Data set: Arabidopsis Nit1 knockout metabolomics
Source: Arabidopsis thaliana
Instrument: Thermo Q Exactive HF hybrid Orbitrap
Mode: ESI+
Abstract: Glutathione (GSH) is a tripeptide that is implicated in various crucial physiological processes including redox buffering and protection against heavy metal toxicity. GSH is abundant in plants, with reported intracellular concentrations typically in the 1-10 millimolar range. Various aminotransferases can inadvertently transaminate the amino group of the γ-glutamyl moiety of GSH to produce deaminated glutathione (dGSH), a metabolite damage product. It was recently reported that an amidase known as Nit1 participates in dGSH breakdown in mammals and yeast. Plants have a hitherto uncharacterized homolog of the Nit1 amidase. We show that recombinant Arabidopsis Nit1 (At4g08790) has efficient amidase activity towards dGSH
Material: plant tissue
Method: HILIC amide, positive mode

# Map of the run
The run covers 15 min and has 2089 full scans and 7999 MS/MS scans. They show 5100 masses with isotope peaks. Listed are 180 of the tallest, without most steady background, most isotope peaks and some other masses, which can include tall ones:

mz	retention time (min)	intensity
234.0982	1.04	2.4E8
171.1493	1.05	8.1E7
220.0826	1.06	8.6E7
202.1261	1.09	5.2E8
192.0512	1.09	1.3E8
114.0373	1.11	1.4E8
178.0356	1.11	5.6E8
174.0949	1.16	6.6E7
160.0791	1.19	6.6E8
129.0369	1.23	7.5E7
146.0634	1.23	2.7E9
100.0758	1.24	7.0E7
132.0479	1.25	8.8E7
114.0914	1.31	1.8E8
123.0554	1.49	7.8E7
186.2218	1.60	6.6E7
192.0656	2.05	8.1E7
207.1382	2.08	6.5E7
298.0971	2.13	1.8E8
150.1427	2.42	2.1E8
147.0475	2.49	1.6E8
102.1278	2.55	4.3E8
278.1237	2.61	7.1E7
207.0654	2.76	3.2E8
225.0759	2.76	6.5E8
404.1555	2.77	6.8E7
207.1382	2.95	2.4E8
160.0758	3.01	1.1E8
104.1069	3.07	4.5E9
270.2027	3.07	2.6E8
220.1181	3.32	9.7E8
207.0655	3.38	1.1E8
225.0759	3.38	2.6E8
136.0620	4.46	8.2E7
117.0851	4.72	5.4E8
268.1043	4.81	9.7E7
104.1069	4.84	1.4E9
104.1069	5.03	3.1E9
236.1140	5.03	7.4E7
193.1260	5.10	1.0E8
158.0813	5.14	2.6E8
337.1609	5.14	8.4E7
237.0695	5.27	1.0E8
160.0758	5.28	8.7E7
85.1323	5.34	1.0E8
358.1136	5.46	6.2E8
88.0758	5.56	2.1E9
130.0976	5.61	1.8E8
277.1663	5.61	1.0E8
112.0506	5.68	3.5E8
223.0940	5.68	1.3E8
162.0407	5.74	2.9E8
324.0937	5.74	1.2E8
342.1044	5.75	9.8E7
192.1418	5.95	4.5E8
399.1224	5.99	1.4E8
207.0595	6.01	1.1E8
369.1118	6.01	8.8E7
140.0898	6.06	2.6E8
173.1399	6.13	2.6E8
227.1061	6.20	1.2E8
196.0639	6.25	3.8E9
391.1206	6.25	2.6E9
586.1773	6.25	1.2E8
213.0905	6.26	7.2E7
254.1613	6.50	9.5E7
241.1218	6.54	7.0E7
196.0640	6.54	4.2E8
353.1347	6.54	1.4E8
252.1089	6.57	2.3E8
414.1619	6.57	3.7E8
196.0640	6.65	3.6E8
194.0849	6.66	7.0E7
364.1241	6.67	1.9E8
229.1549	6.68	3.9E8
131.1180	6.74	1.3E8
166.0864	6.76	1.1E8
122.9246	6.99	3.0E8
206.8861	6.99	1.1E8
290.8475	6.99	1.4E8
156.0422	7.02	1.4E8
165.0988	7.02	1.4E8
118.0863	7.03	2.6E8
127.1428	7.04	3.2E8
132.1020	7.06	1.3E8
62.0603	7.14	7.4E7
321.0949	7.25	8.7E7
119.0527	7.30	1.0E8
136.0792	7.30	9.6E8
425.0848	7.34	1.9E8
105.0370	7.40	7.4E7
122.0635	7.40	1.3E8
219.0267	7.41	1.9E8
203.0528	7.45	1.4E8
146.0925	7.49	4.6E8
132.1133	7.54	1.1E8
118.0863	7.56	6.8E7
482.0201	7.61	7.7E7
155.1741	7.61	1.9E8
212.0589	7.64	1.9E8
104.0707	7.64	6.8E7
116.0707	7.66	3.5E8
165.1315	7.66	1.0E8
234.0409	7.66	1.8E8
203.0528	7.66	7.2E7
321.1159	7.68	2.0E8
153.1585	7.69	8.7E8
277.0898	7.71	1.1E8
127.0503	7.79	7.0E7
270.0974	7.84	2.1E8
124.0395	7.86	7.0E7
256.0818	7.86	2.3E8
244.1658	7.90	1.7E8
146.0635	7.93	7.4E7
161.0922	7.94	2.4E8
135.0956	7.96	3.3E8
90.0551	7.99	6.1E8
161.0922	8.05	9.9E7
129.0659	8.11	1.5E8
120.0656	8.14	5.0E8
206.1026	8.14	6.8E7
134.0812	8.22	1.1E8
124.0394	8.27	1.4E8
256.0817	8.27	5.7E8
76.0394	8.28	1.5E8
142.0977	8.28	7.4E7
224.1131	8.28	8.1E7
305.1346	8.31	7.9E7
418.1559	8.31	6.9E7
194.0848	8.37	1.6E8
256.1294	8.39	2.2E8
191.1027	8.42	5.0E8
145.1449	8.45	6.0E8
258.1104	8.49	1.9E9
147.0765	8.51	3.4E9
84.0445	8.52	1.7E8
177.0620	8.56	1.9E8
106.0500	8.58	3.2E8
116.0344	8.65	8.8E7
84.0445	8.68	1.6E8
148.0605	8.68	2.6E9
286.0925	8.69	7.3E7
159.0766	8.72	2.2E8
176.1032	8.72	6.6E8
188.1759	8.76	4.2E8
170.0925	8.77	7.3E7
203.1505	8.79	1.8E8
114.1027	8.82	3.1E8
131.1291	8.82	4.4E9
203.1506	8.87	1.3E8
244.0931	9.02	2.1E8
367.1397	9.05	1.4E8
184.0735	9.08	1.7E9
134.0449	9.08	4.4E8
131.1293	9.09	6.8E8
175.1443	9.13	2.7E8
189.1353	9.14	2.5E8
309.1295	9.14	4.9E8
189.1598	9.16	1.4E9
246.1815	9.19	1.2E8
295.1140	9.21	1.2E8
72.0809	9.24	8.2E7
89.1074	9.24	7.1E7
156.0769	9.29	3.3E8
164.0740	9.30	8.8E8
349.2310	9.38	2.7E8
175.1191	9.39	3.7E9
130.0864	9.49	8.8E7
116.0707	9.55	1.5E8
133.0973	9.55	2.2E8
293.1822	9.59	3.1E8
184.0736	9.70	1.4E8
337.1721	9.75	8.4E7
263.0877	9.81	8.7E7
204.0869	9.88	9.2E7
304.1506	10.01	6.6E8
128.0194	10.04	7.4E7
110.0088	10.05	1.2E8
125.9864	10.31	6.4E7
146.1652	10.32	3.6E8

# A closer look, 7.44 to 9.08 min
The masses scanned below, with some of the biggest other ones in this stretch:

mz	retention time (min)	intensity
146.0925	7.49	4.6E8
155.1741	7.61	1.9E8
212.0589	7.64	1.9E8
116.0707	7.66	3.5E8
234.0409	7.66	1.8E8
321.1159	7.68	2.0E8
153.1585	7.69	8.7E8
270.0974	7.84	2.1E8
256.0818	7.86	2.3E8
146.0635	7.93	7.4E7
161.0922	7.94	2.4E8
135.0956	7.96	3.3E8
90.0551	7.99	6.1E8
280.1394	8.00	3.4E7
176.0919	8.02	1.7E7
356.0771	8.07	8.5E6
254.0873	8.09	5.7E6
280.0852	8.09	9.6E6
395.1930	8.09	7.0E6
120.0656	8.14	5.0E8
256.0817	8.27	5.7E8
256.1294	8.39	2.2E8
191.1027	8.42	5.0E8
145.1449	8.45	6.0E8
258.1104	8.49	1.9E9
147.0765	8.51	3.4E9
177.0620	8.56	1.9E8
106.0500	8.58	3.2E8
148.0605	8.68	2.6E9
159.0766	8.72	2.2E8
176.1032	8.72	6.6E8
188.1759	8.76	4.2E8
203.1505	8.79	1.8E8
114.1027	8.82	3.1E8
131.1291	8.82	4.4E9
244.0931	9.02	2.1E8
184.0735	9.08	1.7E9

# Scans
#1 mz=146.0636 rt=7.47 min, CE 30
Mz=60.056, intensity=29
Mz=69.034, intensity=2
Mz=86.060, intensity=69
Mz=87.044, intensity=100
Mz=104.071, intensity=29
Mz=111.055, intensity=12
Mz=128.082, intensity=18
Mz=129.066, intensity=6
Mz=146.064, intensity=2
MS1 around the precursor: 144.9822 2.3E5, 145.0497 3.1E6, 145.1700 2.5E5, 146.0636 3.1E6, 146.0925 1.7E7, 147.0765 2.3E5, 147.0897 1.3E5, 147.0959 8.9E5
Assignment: Ion formula probably C6H12NOS+. A better scan would help confirm this. The spectrum may be mixed.

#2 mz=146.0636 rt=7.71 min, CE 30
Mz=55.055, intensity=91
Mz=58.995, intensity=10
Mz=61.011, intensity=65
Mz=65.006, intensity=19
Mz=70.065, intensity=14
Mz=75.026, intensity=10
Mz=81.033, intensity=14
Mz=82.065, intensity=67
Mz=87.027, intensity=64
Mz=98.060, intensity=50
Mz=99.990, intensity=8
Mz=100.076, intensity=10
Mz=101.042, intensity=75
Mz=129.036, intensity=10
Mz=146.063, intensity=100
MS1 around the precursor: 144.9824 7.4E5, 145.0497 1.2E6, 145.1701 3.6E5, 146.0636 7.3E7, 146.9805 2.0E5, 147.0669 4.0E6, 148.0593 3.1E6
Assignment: Ion formula C6H12NOS+; adduct and structure open.
Annotated peaks:
- 146.063 precursor
- 101.042 C5H9S+
- 100.076 C5H10NO+
- 98.060 C5H8NO+
- 87.027 C4H7S+
- 82.065 C5H8N+
- 81.033 C5H5O+
- 75.026 C3H7S+
- 70.065 C4H8N+
- 65.006 CH5OS+
- 61.011 C2H5S+
- 58.995 C2H3S+
- 55.055 C4H7+

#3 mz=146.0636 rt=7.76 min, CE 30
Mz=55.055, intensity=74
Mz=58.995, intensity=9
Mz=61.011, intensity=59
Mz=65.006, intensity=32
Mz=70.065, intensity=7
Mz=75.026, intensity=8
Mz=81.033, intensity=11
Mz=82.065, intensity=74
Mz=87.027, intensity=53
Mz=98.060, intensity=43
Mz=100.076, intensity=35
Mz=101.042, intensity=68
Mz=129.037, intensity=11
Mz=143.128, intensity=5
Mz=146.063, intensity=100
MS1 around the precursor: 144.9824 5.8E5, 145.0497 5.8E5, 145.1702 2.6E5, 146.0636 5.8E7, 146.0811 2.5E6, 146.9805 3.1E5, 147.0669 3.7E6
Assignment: Ion formula C6H12NOS+; adduct and structure open.
Annotated peaks:
- 146.063 precursor
- 129.037 C6H9OS+
- 101.042 C5H9S+
- 100.076 C5H10NO+
- 98.060 C5H8NO+
- 87.027 C4H7S+
- 82.065 C5H8N+
- 81.033 C5H5O+
- 75.026 C3H7S+
- 70.065 C4H8N+
- 65.006 CH5OS+
- 61.011 C2H5S+
- 58.995 C2H3S+
- 55.055 C4H7+

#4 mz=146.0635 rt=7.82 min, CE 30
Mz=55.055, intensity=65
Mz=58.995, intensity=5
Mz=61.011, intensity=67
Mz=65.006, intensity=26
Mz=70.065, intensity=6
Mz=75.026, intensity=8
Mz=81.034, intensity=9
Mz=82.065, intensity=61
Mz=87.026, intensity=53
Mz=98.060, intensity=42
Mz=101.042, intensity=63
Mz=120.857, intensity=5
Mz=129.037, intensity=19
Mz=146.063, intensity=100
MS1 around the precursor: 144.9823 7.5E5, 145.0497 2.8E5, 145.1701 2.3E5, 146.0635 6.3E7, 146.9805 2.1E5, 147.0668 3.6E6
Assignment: Ion formula C6H12NOS+; adduct and structure open.
Annotated peaks:
- 146.063 precursor
- 129.037 C6H9OS+
- 101.042 C5H9S+
- 98.060 C5H8NO+
- 87.026 C4H7S+
- 82.065 C5H8N+
- 81.034 C5H5O+
- 75.026 C3H7S+
- 70.065 C4H8N+
- 65.006 CH5OS+
- 61.011 C2H5S+
- 58.995 C2H3S+
- 55.055 C4H7+

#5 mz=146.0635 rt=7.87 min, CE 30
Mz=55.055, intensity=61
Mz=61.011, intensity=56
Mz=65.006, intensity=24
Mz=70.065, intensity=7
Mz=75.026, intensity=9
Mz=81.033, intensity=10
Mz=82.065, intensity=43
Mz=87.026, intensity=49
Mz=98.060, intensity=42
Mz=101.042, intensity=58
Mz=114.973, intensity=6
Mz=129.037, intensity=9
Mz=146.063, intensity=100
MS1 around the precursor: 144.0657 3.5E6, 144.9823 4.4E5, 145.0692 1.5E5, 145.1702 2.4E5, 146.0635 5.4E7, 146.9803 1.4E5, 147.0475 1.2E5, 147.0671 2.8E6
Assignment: Ion formula C6H12NOS+; adduct and structure open.
Annotated peaks:
- 146.063 precursor
- 129.037 C6H9OS+
- 101.042 C5H9S+
- 98.060 C5H8NO+
- 87.026 C4H7S+
- 82.065 C5H8N+
- 81.033 C5H5O+
- 75.026 C3H7S+
- 70.065 C4H8N+
- 65.006 CH5OS+
- 61.011 C2H5S+
- 55.055 C4H7+

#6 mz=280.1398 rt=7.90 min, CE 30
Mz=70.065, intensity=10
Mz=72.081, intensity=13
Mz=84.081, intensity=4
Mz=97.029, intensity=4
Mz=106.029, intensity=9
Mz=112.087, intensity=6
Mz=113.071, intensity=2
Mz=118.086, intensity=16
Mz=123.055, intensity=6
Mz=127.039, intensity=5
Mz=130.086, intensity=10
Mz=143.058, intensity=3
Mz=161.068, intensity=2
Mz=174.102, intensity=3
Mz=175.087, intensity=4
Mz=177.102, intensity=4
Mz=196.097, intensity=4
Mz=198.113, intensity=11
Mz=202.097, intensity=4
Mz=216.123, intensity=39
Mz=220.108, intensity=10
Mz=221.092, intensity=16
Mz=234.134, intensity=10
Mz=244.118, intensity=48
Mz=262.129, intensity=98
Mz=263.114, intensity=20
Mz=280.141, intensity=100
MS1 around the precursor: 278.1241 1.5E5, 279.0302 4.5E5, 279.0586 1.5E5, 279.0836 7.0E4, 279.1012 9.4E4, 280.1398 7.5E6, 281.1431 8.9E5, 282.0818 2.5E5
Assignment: Ion formula probably C11H22NO7+. Another ion of the same compound would help confirm this.
Annotated peaks:
- 280.141 precursor
- 262.129 C11H20NO6+
- 244.118 C11H18NO5+
- 234.134 C10H20NO5+
- 216.123 C10H18NO4+
- 198.113 C10H16NO3+
- 130.086 C6H12NO2+
- 127.039 C6H7O3+
- 118.086 C5H12NO2+
- 106.029 C6H4NO+
- 84.081 C5H10N+
- 72.081 C4H10N+
- 70.065 C4H8N+

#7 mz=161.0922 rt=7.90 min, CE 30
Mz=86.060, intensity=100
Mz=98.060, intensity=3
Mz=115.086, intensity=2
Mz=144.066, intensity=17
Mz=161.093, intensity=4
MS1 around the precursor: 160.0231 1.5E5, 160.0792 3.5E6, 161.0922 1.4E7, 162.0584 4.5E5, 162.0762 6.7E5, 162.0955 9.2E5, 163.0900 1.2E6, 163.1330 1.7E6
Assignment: Ion C6H13N2O3+, likely [M+H]+ of C6H12N2O3; structure open.
Annotated peaks:
- 161.093 precursor
- 144.066 C6H10NO3+
- 86.060 C4H8NO+
Possible structures for C6H12N2O3 [M+H]+ (probability):
- 2-[(4-amino-4-oxobutyl)amino]acetic acid, NC(=O)CCCNCC(=O)O (0.13)
- not listed (0.87)

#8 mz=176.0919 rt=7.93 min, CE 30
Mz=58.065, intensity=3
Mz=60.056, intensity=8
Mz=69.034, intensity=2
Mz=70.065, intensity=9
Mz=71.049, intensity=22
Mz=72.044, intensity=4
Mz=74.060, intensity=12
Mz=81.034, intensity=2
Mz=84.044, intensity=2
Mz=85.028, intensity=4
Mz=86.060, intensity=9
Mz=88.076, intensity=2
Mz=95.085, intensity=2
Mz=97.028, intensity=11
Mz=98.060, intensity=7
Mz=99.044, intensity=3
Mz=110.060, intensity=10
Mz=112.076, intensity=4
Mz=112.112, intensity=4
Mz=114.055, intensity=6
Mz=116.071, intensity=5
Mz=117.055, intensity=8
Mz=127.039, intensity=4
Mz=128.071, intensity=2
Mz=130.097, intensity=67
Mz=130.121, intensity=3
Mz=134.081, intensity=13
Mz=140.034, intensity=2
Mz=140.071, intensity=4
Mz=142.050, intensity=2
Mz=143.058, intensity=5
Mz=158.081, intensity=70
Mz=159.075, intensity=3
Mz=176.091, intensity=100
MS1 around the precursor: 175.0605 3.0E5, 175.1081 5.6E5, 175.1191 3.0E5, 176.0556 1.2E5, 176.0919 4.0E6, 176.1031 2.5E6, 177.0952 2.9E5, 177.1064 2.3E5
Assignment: Ion formula C7H14NO4+; adduct and structure open.
Annotated peaks:
- 176.091 precursor
- 158.081 C7H12NO3+
- 140.071 C7H10NO2+
- 134.081 C5H12NO3+
- 127.039 C6H7O3+
- 117.055 C5H9O3+
- 116.071 C5H10NO2+
- 114.055 C5H8NO2+
- 112.076 C6H10NO+
- 110.060 C6H8NO+
- 99.044 C5H7O2+
- 98.060 C5H8NO+
- 97.028 C5H5O2+
- 86.060 C4H8NO+
- 85.028 C4H5O2+
- 74.060 C3H8NO+
- 72.044 C3H6NO+
- 71.049 C4H7O+
- 70.065 C4H8N+

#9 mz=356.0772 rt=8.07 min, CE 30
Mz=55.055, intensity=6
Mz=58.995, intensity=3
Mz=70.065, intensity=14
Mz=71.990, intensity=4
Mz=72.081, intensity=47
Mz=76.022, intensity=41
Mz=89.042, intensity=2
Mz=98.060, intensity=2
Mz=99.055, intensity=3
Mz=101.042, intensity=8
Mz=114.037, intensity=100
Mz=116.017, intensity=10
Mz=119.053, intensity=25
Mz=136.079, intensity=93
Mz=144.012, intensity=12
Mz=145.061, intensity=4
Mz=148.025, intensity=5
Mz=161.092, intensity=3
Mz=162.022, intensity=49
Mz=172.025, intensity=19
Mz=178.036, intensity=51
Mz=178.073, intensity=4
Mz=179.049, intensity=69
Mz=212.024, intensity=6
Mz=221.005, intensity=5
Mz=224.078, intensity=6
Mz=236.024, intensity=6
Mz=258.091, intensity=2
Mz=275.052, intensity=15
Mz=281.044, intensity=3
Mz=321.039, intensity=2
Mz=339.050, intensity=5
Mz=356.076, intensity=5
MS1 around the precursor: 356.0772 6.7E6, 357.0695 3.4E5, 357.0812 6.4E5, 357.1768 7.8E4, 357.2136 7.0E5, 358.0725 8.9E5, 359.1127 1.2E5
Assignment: Ion C11H22N3O4S3+, likely [M+H]+ of C11H21N3O4S3; structure open. Class: Carboxylic acids and derivatives.
Annotated peaks:
- 356.076 precursor
- 339.050 C11H19N2O4S3+
- 275.052 C10H15N2O3S2+
- 236.024 C8H14NOS3+
- 224.078 C8H18NO2S2+
- 221.005 C6H9N2O3S2+
- 212.024 C6H14NOS3+
- 179.049 C5H11N2O3S+
- 178.073 C7H16NS2+
- 178.036 C6H12NOS2+
- 172.025 C7H10NS2+
- 162.022 C5H8NO3S+
- 148.025 C5H10NS2+
- 145.061 C5H9N2O3+
- 144.012 C5H6NO2S+
- 136.079 C5H14NOS+
- 119.053 C5H11OS+
- 116.017 C4H6NOS+
- 114.037 C5H8NS+
- 101.042 C5H9S+
- 76.022 C2H6NS+
- 72.081 C4H10N+
- 70.065 C4H8N+
- 55.055 C4H7+
Possible structures for C11H21N3O4S3 [M+H]+ (probability):
- Sulforaphane-cysteine-glycine, C[S+]([O-])CCCCN=C(S)SCC(N)C(=O)NCC(=O)O (0.44)
- not listed (0.56)

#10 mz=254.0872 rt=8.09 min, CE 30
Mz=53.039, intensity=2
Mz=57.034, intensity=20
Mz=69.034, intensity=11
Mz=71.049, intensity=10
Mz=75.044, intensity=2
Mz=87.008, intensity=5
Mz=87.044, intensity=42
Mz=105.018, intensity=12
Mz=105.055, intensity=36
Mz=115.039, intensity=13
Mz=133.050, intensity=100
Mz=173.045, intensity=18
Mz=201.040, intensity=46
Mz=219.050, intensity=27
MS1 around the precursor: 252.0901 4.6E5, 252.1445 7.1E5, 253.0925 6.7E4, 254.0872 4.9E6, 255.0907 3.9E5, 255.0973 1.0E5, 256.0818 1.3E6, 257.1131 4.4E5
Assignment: Ion C8H16NO8+, likely [M+NH4]+ of C8H12O8; structure open. Class: Carboxylic acids and derivatives.
Annotated peaks:
- 219.050 C8H11O7+
- 201.040 C8H9O6+
- 173.045 C7H9O5+
- 133.050 C5H9O4+
- 115.039 C5H7O3+
- 105.055 C4H9O3+
- 105.018 C3H5O4+
- 87.044 C4H7O2+
- 87.008 C3H3O3+
- 71.049 C4H7O+
- 69.034 C4H5O+
- 57.034 C3H5O+

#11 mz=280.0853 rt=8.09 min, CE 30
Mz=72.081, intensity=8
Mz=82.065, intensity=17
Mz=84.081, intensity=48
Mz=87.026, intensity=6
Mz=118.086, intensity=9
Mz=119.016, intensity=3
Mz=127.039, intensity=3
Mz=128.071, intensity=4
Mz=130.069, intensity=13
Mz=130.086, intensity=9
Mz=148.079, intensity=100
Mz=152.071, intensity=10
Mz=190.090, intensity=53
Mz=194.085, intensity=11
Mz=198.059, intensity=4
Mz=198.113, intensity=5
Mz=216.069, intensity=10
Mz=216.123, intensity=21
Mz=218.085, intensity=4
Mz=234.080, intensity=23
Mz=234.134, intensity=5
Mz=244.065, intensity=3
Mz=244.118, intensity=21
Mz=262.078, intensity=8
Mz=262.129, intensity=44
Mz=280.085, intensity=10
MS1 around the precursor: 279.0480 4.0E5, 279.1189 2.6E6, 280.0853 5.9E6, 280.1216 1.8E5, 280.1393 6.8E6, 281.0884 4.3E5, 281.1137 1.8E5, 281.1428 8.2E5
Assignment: Ion C10H18NO6S+, likely [M+H]+ of C10H17NO6S; structure open. Class: Carboxylic acids and derivatives.
Annotated peaks:
- 280.085 precursor
- 234.080 C9H16NO4S+
- 216.123 C10H18NO4+
- 216.069 C9H14NO3S+
- 198.113 C10H16NO3+
- 198.059 C9H12NO2S+
- 194.085 C7H16NO3S+
- 190.090 C8H16NO2S+
- 152.071 C8H10NO2+
- 148.079 C6H14NOS+
- 130.086 C6H12NO2+
- 130.069 C6H12NS+
- 128.071 C6H10NO2+
- 118.086 C5H12NO2+
- 87.026 C4H7S+
- 84.081 C5H10N+
- 82.065 C5H8N+
- 72.081 C4H10N+

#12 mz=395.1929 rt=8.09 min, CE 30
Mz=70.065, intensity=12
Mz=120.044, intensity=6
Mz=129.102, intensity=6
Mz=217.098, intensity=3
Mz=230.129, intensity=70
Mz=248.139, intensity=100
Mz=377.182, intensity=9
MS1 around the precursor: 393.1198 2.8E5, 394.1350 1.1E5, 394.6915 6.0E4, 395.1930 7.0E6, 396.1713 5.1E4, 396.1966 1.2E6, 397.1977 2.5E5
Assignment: Ion C18H27N4O6+, likely [M+H]+ of C18H26N4O6; structure open. Class: Carboxylic acids and derivatives.
Annotated peaks:
- 377.182 C18H25N4O5+
- 248.139 C13H18N3O2+
- 230.129 C13H16N3O+
- 129.102 C6H13N2O+
- 120.044 C7H6NO+
- 70.065 C4H8N+

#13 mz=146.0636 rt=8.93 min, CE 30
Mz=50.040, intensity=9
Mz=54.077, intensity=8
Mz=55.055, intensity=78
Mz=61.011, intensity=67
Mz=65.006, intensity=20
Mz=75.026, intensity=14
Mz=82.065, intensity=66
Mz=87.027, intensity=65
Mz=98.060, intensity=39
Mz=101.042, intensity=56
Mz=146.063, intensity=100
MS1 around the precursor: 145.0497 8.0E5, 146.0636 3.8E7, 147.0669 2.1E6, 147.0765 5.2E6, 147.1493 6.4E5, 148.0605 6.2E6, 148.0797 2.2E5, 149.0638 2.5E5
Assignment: Ion formula C6H12NOS+; adduct and structure open.
Annotated peaks:
- 146.063 precursor
- 101.042 C5H9S+
- 98.060 C5H8NO+
- 87.027 C4H7S+
- 82.065 C5H8N+
- 75.026 C3H7S+
- 65.006 CH5OS+
- 61.011 C2H5S+
- 55.055 C4H7+

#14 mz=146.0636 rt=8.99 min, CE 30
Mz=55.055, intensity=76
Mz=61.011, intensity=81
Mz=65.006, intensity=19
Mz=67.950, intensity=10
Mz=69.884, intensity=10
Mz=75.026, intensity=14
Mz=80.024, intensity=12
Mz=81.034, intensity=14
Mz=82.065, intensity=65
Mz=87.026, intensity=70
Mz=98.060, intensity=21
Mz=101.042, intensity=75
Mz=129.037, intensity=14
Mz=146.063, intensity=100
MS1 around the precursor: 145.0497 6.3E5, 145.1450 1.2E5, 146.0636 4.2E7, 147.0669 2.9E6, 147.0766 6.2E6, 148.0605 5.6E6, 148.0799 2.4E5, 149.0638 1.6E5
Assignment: Ion formula C6H12NOS+; adduct and structure open. Class: Sulfoxides.
Annotated peaks:
- 146.063 precursor
- 129.037 C6H9OS+
- 101.042 C5H9S+
- 98.060 C5H8NO+
- 87.026 C4H7S+
- 82.065 C5H8N+
- 81.034 C5H5O+
- 75.026 C3H7S+
- 65.006 CH5OS+
- 61.011 C2H5S+
- 55.055 C4H7+

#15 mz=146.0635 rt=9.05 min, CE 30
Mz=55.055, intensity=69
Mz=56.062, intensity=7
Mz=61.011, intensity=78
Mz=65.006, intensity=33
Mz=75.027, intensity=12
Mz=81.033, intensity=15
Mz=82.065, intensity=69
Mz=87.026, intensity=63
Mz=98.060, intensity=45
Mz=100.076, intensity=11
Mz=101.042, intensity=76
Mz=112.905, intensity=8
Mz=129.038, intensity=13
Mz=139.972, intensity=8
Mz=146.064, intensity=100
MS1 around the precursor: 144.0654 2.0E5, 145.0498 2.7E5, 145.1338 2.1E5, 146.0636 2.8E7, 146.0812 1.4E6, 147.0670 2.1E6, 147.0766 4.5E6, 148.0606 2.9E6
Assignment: Ion formula C6H12NOS+; adduct and structure open.
Annotated peaks:
- 146.064 precursor
- 129.038 C6H9OS+
- 101.042 C5H9S+
- 100.076 C5H10NO+
- 98.060 C5H8NO+
- 87.026 C4H7S+
- 82.065 C5H8N+
- 81.033 C5H5O+
- 75.027 C3H7S+
- 65.006 CH5OS+
- 61.011 C2H5S+
- 55.055 C4H7+

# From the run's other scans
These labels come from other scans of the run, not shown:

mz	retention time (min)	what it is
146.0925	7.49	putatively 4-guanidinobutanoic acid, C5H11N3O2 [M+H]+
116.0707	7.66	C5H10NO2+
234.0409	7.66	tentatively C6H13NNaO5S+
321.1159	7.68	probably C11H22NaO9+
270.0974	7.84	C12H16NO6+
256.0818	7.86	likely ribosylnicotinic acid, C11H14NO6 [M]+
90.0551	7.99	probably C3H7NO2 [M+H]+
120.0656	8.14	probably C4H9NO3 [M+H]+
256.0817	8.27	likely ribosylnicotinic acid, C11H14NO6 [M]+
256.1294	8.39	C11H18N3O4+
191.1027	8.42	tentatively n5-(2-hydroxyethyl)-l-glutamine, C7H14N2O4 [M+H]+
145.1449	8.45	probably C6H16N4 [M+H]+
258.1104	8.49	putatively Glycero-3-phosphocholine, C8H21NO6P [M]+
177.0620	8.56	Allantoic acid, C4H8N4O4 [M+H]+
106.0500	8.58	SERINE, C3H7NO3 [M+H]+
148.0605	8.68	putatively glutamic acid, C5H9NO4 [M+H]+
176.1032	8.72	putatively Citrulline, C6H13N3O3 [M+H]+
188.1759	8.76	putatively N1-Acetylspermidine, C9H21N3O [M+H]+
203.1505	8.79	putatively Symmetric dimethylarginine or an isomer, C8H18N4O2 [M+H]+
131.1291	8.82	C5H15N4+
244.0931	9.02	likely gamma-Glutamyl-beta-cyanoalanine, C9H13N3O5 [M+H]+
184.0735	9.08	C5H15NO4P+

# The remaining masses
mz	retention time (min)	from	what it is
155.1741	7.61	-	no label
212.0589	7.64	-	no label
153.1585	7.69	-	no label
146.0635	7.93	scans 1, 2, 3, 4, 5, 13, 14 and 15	tentatively C6H12NOS+ (the spectrum may be mixed)
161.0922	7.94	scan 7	probably C6H12N2O3 [M+H]+
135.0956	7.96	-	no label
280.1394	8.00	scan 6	tentatively C11H22NO7+
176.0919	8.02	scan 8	C7H14NO4+
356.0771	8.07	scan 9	probably C11H21N3O4S3 [M+H]+
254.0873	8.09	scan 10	probably C8H12O8 [M+NH4]+
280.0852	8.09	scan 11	probably C10H17NO6S [M+H]+
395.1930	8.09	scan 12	probably C18H26N4O6 [M+H]+
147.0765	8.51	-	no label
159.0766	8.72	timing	probably [M+H-NH3]+ of the molecule that gives 176.1032 (putatively Citrulline)
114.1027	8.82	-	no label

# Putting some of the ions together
- At 8.72 min, 2 masses probably come from one molecule, putatively Citrulline (C6H13N3O3): 176.1032 [M+H]+ and 159.0766 [M+H-NH3]+.